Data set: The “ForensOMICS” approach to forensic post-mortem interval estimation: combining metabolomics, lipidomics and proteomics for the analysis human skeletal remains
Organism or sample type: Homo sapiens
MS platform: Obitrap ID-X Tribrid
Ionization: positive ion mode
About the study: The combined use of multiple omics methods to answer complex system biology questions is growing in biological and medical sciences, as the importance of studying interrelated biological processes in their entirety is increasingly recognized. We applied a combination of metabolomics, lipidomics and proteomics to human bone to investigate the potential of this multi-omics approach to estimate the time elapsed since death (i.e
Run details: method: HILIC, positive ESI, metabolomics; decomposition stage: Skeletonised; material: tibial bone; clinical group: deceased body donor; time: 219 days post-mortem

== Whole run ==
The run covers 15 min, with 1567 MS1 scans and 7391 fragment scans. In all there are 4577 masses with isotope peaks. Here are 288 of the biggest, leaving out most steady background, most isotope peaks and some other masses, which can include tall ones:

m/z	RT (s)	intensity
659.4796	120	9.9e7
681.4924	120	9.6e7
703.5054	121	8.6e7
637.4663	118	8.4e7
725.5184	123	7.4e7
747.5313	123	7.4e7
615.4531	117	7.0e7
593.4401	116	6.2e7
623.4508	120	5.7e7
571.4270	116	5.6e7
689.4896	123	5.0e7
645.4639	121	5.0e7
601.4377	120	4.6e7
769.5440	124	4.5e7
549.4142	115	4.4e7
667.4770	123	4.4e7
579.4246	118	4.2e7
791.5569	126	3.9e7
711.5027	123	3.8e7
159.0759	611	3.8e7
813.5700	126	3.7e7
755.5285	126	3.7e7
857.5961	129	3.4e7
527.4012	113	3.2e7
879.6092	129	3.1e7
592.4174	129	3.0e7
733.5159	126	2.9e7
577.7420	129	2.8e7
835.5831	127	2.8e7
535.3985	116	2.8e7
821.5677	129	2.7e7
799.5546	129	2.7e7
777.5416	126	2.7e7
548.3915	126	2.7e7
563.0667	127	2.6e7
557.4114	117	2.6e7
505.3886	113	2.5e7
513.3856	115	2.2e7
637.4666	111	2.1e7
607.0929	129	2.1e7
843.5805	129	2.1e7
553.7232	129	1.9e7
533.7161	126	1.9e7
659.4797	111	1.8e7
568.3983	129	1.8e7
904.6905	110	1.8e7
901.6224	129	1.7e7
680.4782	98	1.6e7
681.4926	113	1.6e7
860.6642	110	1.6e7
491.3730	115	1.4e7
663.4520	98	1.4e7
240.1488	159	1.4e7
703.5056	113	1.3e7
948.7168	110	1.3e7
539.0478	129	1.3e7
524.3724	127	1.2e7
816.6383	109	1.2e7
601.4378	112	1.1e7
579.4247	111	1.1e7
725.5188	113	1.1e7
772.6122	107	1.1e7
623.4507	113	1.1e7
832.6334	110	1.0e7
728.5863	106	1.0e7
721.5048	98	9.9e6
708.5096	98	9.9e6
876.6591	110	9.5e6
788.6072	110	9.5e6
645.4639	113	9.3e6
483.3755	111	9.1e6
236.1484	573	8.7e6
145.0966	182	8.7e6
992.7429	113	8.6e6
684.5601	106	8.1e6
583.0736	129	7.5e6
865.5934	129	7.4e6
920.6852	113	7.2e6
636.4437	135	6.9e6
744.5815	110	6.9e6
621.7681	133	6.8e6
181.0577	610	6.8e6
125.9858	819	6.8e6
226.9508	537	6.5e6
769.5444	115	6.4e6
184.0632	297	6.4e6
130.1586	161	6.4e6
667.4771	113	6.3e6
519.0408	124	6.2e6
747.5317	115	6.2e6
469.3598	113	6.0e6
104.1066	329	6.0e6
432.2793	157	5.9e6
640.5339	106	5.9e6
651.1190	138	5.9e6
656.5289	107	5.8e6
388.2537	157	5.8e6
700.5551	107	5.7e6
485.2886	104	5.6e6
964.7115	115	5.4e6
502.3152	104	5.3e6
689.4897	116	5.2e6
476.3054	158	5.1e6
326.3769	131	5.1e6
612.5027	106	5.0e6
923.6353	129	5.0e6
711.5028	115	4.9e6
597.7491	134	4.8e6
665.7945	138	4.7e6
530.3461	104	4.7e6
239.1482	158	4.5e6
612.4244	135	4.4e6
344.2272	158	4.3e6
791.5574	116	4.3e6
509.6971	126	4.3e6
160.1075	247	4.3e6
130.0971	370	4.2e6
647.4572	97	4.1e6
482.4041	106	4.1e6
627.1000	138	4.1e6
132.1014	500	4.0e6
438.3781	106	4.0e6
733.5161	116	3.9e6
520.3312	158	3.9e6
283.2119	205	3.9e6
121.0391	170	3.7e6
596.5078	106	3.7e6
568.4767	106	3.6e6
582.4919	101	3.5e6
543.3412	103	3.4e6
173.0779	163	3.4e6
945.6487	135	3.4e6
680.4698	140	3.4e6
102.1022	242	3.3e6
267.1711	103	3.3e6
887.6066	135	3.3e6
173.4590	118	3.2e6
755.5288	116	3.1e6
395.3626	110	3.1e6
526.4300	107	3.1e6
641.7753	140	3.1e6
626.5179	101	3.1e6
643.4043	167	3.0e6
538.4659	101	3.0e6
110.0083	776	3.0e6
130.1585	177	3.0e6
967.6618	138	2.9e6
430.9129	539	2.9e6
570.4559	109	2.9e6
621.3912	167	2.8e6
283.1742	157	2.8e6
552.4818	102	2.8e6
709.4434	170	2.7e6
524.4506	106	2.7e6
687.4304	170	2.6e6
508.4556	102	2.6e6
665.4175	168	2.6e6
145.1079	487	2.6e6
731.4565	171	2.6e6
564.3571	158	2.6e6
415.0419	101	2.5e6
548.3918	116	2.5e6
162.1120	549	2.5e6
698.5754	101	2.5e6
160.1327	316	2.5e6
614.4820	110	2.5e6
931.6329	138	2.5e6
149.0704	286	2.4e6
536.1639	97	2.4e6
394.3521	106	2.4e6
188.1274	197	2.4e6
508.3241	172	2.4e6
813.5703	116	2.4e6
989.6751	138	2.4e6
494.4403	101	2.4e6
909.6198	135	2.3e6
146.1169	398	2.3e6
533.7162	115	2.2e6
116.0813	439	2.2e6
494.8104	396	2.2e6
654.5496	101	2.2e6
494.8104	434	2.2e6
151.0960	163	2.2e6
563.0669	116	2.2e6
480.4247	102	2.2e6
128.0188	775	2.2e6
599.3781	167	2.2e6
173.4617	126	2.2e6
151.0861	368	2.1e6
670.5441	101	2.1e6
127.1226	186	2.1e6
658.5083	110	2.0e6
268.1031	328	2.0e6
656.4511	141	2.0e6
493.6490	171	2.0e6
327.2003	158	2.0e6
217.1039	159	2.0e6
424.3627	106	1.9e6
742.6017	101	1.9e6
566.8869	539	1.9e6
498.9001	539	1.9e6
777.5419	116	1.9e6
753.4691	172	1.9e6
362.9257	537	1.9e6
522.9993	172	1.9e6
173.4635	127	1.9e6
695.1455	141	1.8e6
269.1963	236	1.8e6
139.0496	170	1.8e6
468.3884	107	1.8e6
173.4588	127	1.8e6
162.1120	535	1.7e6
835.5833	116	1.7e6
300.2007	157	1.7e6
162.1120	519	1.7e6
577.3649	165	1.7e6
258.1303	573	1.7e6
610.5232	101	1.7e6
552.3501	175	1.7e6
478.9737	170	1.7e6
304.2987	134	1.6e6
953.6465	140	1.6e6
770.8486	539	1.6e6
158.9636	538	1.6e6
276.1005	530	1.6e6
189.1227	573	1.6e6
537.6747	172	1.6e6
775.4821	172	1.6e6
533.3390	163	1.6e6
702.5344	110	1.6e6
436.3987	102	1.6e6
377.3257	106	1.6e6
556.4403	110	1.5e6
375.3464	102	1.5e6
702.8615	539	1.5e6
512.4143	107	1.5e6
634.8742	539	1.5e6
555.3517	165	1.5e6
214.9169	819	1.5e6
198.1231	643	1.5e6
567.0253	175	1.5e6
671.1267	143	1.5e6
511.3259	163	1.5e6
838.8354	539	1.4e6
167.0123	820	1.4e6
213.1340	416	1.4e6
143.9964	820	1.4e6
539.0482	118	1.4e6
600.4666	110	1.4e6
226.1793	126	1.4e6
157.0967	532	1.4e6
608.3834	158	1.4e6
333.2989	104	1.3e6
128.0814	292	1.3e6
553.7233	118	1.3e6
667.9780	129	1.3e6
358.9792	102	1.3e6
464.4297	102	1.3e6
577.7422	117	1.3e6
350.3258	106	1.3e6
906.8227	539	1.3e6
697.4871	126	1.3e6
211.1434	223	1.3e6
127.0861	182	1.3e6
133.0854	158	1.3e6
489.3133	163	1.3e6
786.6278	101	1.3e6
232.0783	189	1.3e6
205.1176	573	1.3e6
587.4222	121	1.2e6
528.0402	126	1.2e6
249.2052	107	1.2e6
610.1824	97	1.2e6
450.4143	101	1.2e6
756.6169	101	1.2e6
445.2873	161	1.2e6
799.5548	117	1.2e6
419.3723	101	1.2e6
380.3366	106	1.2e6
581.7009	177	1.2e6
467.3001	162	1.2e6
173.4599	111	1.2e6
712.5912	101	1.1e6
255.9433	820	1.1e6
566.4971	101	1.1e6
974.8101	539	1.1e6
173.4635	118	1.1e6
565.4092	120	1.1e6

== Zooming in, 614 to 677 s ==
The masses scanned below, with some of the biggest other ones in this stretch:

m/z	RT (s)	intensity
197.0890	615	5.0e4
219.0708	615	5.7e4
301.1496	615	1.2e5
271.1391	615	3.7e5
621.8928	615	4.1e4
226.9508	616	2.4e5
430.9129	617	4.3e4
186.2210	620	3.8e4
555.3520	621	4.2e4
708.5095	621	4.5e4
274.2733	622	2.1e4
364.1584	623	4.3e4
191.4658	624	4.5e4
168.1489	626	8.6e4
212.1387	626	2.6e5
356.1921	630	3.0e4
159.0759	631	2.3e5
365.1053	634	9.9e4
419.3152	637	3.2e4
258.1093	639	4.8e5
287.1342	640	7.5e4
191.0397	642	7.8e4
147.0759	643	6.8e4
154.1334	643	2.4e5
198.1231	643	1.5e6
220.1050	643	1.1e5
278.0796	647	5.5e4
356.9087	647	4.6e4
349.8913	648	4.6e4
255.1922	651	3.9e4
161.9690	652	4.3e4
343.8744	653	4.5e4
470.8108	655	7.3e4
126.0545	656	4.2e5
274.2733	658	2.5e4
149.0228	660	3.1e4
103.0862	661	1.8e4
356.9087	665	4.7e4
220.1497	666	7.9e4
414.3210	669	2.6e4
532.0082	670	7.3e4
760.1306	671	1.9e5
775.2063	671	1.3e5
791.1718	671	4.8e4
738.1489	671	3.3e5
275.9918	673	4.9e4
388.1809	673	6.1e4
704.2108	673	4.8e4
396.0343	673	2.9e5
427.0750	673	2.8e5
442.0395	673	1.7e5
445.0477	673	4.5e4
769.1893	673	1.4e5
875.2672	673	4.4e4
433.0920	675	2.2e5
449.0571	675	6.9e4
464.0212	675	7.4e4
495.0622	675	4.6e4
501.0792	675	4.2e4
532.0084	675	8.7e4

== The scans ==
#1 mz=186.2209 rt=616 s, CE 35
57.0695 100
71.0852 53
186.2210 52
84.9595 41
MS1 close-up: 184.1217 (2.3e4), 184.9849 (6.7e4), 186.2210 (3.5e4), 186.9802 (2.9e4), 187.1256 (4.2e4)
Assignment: Ion formula C12H28N+; adduct and structure open. Likely class: Organonitrogen compounds.

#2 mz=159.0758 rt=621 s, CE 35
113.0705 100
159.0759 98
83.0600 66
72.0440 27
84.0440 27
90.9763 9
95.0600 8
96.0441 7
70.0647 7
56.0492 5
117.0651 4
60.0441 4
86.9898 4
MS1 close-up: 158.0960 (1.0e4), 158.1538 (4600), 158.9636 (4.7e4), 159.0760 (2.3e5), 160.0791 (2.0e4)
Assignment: [M+H]+, C6H10N2O3, C1(O)CNC(C)=NC1C(=O)O, 5-hydroxyectoine [level 2]. (Organic acids and derivatives > Carboxylic acids and derivatives)

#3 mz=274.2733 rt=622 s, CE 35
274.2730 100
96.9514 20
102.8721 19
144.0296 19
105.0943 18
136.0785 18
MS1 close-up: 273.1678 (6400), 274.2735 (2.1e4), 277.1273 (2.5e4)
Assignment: Ion formula probably C16H36NO2+.

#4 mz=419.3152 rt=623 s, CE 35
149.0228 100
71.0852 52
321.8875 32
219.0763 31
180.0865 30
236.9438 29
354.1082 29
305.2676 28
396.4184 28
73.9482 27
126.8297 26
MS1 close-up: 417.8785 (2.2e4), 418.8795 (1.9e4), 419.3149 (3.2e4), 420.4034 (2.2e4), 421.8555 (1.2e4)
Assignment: Ion formula C26H43O4+; adduct and structure open. A better scan would help confirm this. Some main peaks are unassigned, so the spectrum may be mixed.

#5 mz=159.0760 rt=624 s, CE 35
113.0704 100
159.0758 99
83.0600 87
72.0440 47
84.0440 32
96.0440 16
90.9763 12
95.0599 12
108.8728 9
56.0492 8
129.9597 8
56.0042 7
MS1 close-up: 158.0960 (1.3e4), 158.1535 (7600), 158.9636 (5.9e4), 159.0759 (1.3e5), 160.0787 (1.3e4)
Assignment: Tentative: 5-hydroxyectoine (C6H10N2O3, [M+H]+), N1=C(C)NCC(O)C1C(=O)O, or a close isomer. (Organic acids and derivatives > Carboxylic acids and derivatives)

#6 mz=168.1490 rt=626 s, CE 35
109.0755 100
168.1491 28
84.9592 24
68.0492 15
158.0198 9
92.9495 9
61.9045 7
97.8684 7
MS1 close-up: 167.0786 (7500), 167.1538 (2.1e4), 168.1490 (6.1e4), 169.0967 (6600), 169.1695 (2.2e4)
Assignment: Losses from the precursor: C3H9N to 109.0755. C9H18N3+; most likely C9H17N3 as [M+H]+. No structure assigned.

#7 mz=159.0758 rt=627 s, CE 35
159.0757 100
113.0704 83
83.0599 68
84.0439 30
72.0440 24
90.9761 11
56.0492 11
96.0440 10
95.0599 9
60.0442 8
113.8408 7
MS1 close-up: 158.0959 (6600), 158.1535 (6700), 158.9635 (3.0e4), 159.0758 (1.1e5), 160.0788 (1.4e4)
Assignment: [M+H]+ of C6H10N2O3. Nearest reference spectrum 5-hydroxyectoine, CC1=NC(C(=O)O)C(O)CN1; the fit is partial, so an isomer is as likely. Belongs to Carboxylic acids and derivatives.

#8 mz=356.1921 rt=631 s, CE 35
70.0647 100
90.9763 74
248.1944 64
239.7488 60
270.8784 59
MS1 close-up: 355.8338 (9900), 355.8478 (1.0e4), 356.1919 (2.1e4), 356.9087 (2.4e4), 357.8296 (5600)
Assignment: Ion formula C15H26N5O5+; adduct and structure open. A better scan would help confirm this. Some main peaks are unassigned, so the spectrum may be mixed.

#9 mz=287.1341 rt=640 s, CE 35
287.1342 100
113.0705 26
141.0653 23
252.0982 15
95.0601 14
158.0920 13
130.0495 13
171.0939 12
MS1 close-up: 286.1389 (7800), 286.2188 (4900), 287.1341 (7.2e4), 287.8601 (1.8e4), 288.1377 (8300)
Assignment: Losses from the precursor: C5H7NO3 to 158.0920. Ion formula probably C11H19N4O5+.

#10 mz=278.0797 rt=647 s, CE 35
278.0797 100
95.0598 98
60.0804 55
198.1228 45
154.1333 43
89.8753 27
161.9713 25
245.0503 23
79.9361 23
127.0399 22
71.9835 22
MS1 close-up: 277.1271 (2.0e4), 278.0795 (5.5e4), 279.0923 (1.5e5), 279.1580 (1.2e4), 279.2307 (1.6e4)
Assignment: Losses from the precursor: SO3 to 198.1228. C9H16N3O5S+; most likely C9H16N3O5S as [M]+. No structure assigned. Likely class: Carboxylic acids and derivatives.
Chance of each structure: 0.15 C[N+](C)(C)C(Cc1cnc(S(=O)(=O)O)[nH]1)C(=O)[O-] as [M]+; 0.09 C[N+](C)(C)C(Cc1cn(S(=O)(=O)O)cn1)C(=O)O as [M]+ (in silico); 0.76 none of these

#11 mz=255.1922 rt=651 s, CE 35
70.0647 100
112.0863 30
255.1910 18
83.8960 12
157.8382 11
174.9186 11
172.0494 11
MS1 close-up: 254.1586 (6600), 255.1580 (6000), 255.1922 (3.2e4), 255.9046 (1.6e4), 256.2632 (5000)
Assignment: No confident match or formula.

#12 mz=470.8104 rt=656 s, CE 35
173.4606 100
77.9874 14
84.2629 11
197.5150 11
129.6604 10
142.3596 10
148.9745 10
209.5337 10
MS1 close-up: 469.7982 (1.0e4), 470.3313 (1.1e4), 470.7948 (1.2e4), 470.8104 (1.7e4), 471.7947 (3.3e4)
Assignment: Likely inorganic or metal-containing ion. A better scan would help confirm this. The spectrum may be mixed.

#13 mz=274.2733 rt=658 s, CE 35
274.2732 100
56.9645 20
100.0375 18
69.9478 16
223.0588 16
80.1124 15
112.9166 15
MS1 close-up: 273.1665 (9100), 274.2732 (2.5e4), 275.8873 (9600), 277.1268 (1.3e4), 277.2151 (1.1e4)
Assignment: Ion formula probably C16H36NO2+. Some main peaks are unassigned, so the spectrum may be mixed.

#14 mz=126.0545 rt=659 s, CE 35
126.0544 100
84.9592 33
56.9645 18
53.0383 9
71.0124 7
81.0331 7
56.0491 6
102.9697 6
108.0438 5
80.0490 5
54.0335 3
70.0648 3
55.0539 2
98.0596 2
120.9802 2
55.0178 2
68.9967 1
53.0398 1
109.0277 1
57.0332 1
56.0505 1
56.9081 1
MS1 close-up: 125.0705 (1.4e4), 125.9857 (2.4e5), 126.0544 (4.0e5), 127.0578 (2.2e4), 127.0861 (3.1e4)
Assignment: Losses from the precursor: H2O to 108.0438, CH3NO to 81.0331, CH2O2 to 80.0490. C6H8NO2+; most likely C6H7NO2 as [M+H]+. No structure assigned.

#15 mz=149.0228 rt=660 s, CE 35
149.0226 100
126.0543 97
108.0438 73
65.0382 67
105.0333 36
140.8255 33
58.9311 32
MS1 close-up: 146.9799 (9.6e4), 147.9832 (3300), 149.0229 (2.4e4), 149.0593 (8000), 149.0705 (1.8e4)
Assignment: Losses from the precursor: CO2 to 105.0333. Ion formula probably C8H5O3+. The spectrum may be mixed.

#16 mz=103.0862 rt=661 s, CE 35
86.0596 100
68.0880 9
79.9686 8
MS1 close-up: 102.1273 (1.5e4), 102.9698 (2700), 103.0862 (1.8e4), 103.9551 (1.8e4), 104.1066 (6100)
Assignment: Losses from the precursor: NH3 to 86.0596. C4H11N2O+; most likely C4H10N2O as [M+H]+. No structure assigned.
Chance of each structure for C4H10N2O [M+H]+: 0.37 N-(2-Aminoethyl)acetamide, CC(=O)NCCN; 0.14 Gabamide, NCCCC(N)=O; 0.49 none of these

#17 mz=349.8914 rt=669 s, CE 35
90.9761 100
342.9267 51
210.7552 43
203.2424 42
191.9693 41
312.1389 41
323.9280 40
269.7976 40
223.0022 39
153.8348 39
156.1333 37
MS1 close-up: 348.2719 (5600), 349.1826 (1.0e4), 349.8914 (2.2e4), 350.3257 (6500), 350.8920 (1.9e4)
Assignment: Likely inorganic or metal-containing ion.

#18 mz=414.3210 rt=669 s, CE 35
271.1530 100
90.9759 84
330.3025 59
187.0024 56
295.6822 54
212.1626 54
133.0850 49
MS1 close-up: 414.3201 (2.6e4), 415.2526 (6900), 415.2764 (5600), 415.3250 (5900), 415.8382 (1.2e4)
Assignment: Ion formula probably C23H44NO5+. A better scan would help confirm this.

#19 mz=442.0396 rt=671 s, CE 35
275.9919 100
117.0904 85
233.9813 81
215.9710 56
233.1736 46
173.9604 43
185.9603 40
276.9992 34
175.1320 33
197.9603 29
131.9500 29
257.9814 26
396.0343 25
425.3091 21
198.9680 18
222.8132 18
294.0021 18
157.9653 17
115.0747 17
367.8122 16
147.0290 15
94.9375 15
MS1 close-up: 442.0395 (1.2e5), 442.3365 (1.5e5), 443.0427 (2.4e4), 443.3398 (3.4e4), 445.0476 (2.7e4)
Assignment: Formula candidates: C12H18N3O11P2+, score 0.89. The first would be C12H17N3O11P2 as [M+H]+. The spectrum may be mixed.

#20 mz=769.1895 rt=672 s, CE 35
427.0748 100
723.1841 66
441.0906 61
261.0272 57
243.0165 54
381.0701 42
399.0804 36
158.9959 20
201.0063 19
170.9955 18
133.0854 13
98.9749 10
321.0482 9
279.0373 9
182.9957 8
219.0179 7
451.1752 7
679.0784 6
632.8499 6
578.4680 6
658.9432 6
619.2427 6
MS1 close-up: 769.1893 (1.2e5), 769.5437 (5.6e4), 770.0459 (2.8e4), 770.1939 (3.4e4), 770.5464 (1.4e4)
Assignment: Losses from the precursor: CH2O2 to 723.1841.

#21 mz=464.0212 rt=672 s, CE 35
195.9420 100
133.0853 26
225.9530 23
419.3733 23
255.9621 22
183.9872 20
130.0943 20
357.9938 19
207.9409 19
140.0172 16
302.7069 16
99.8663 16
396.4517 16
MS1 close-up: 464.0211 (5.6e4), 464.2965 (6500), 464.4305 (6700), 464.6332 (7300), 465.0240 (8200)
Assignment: Likely inorganic or metal-containing ion. A better scan would help confirm this.

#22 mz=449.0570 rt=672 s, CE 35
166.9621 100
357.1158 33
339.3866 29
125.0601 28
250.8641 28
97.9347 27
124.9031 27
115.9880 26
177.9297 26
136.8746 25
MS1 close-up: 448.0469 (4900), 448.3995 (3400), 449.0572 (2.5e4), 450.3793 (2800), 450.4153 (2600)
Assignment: Likely inorganic or metal-containing ion.

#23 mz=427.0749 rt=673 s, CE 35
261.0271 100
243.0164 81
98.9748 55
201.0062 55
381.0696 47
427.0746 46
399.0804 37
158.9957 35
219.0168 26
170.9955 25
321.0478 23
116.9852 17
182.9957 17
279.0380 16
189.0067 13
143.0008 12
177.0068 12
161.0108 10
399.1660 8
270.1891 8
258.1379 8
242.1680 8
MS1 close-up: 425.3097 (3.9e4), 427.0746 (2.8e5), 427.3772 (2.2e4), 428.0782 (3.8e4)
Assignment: Likely metal adduct ion.

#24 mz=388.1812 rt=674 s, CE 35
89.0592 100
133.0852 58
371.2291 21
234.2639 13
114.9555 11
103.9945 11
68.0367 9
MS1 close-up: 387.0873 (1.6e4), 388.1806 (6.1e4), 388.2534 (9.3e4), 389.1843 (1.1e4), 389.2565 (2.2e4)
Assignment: Not annotated. The spectrum may be mixed.

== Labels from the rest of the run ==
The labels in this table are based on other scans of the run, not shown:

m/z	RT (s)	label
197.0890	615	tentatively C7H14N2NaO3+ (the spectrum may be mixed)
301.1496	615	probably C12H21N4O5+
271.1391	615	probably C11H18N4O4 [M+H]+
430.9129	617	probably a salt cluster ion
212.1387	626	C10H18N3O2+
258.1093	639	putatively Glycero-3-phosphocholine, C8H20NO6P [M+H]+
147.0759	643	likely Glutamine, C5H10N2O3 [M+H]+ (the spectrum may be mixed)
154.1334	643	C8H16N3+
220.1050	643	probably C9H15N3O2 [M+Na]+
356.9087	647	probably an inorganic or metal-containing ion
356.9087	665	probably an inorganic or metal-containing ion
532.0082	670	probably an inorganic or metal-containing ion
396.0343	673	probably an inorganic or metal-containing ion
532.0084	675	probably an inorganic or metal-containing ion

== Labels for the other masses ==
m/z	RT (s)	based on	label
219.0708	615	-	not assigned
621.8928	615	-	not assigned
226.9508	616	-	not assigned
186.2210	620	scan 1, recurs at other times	C12H28N+ (perhaps background, or a peak's tail)
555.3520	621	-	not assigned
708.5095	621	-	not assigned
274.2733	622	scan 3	tentatively C16H36NO2+
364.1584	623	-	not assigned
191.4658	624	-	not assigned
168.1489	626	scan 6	probably C9H17N3 [M+H]+
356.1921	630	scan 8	probably C15H26N5O5+ (the spectrum may be mixed)
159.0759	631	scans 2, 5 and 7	putatively 5-hydroxyectoine, C6H10N2O3 [M+H]+
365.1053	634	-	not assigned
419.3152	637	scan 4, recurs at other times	probably C26H43O4+ (the spectrum may be mixed) (perhaps background, or a peak's tail)
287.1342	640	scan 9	tentatively C11H19N4O5+
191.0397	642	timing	probably [M+2Na-H]+ of the molecule that gives 147.0759 (likely Glutamine)
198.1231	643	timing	probably [M+H]+ of the molecule that gives 220.1050 (C9H15N3O2)
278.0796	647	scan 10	probably C9H16N3O5S [M]+
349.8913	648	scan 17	probably an inorganic or metal-containing ion
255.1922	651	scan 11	not assigned
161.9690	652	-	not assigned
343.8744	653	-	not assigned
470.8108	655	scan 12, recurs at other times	probably an inorganic or metal-containing ion (perhaps background, or a peak's tail)
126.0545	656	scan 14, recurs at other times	probably C6H7NO2 [M+H]+ (perhaps background, or a peak's tail)
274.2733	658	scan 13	tentatively C16H36NO2+ (the spectrum may be mixed)
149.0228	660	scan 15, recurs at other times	tentatively C8H5O3+ (the spectrum may be mixed) (perhaps background, or a peak's tail)
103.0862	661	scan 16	probably C4H10N2O [M+H]+
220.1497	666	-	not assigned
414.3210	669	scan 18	tentatively C23H44NO5+
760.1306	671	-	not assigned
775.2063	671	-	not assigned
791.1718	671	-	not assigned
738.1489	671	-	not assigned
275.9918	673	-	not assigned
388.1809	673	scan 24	not assigned
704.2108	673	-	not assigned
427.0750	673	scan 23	probably a metal adduct ion
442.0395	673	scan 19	not assigned
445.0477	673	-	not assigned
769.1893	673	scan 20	not assigned
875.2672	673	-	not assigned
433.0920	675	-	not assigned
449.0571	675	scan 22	probably an inorganic or metal-containing ion
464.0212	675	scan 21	probably an inorganic or metal-containing ion
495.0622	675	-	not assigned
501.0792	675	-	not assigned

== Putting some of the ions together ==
- At 643 s, 2 masses probably come from one molecule, likely Glutamine (C5H10N2O3): 147.0759 [M+H]+ and 191.0397 [M+2Na-H]+.
- At 643 s, 2 masses probably come from one molecule, C9H15N3O2: 220.1050 [M+Na]+ and 198.1231 [M+H]+.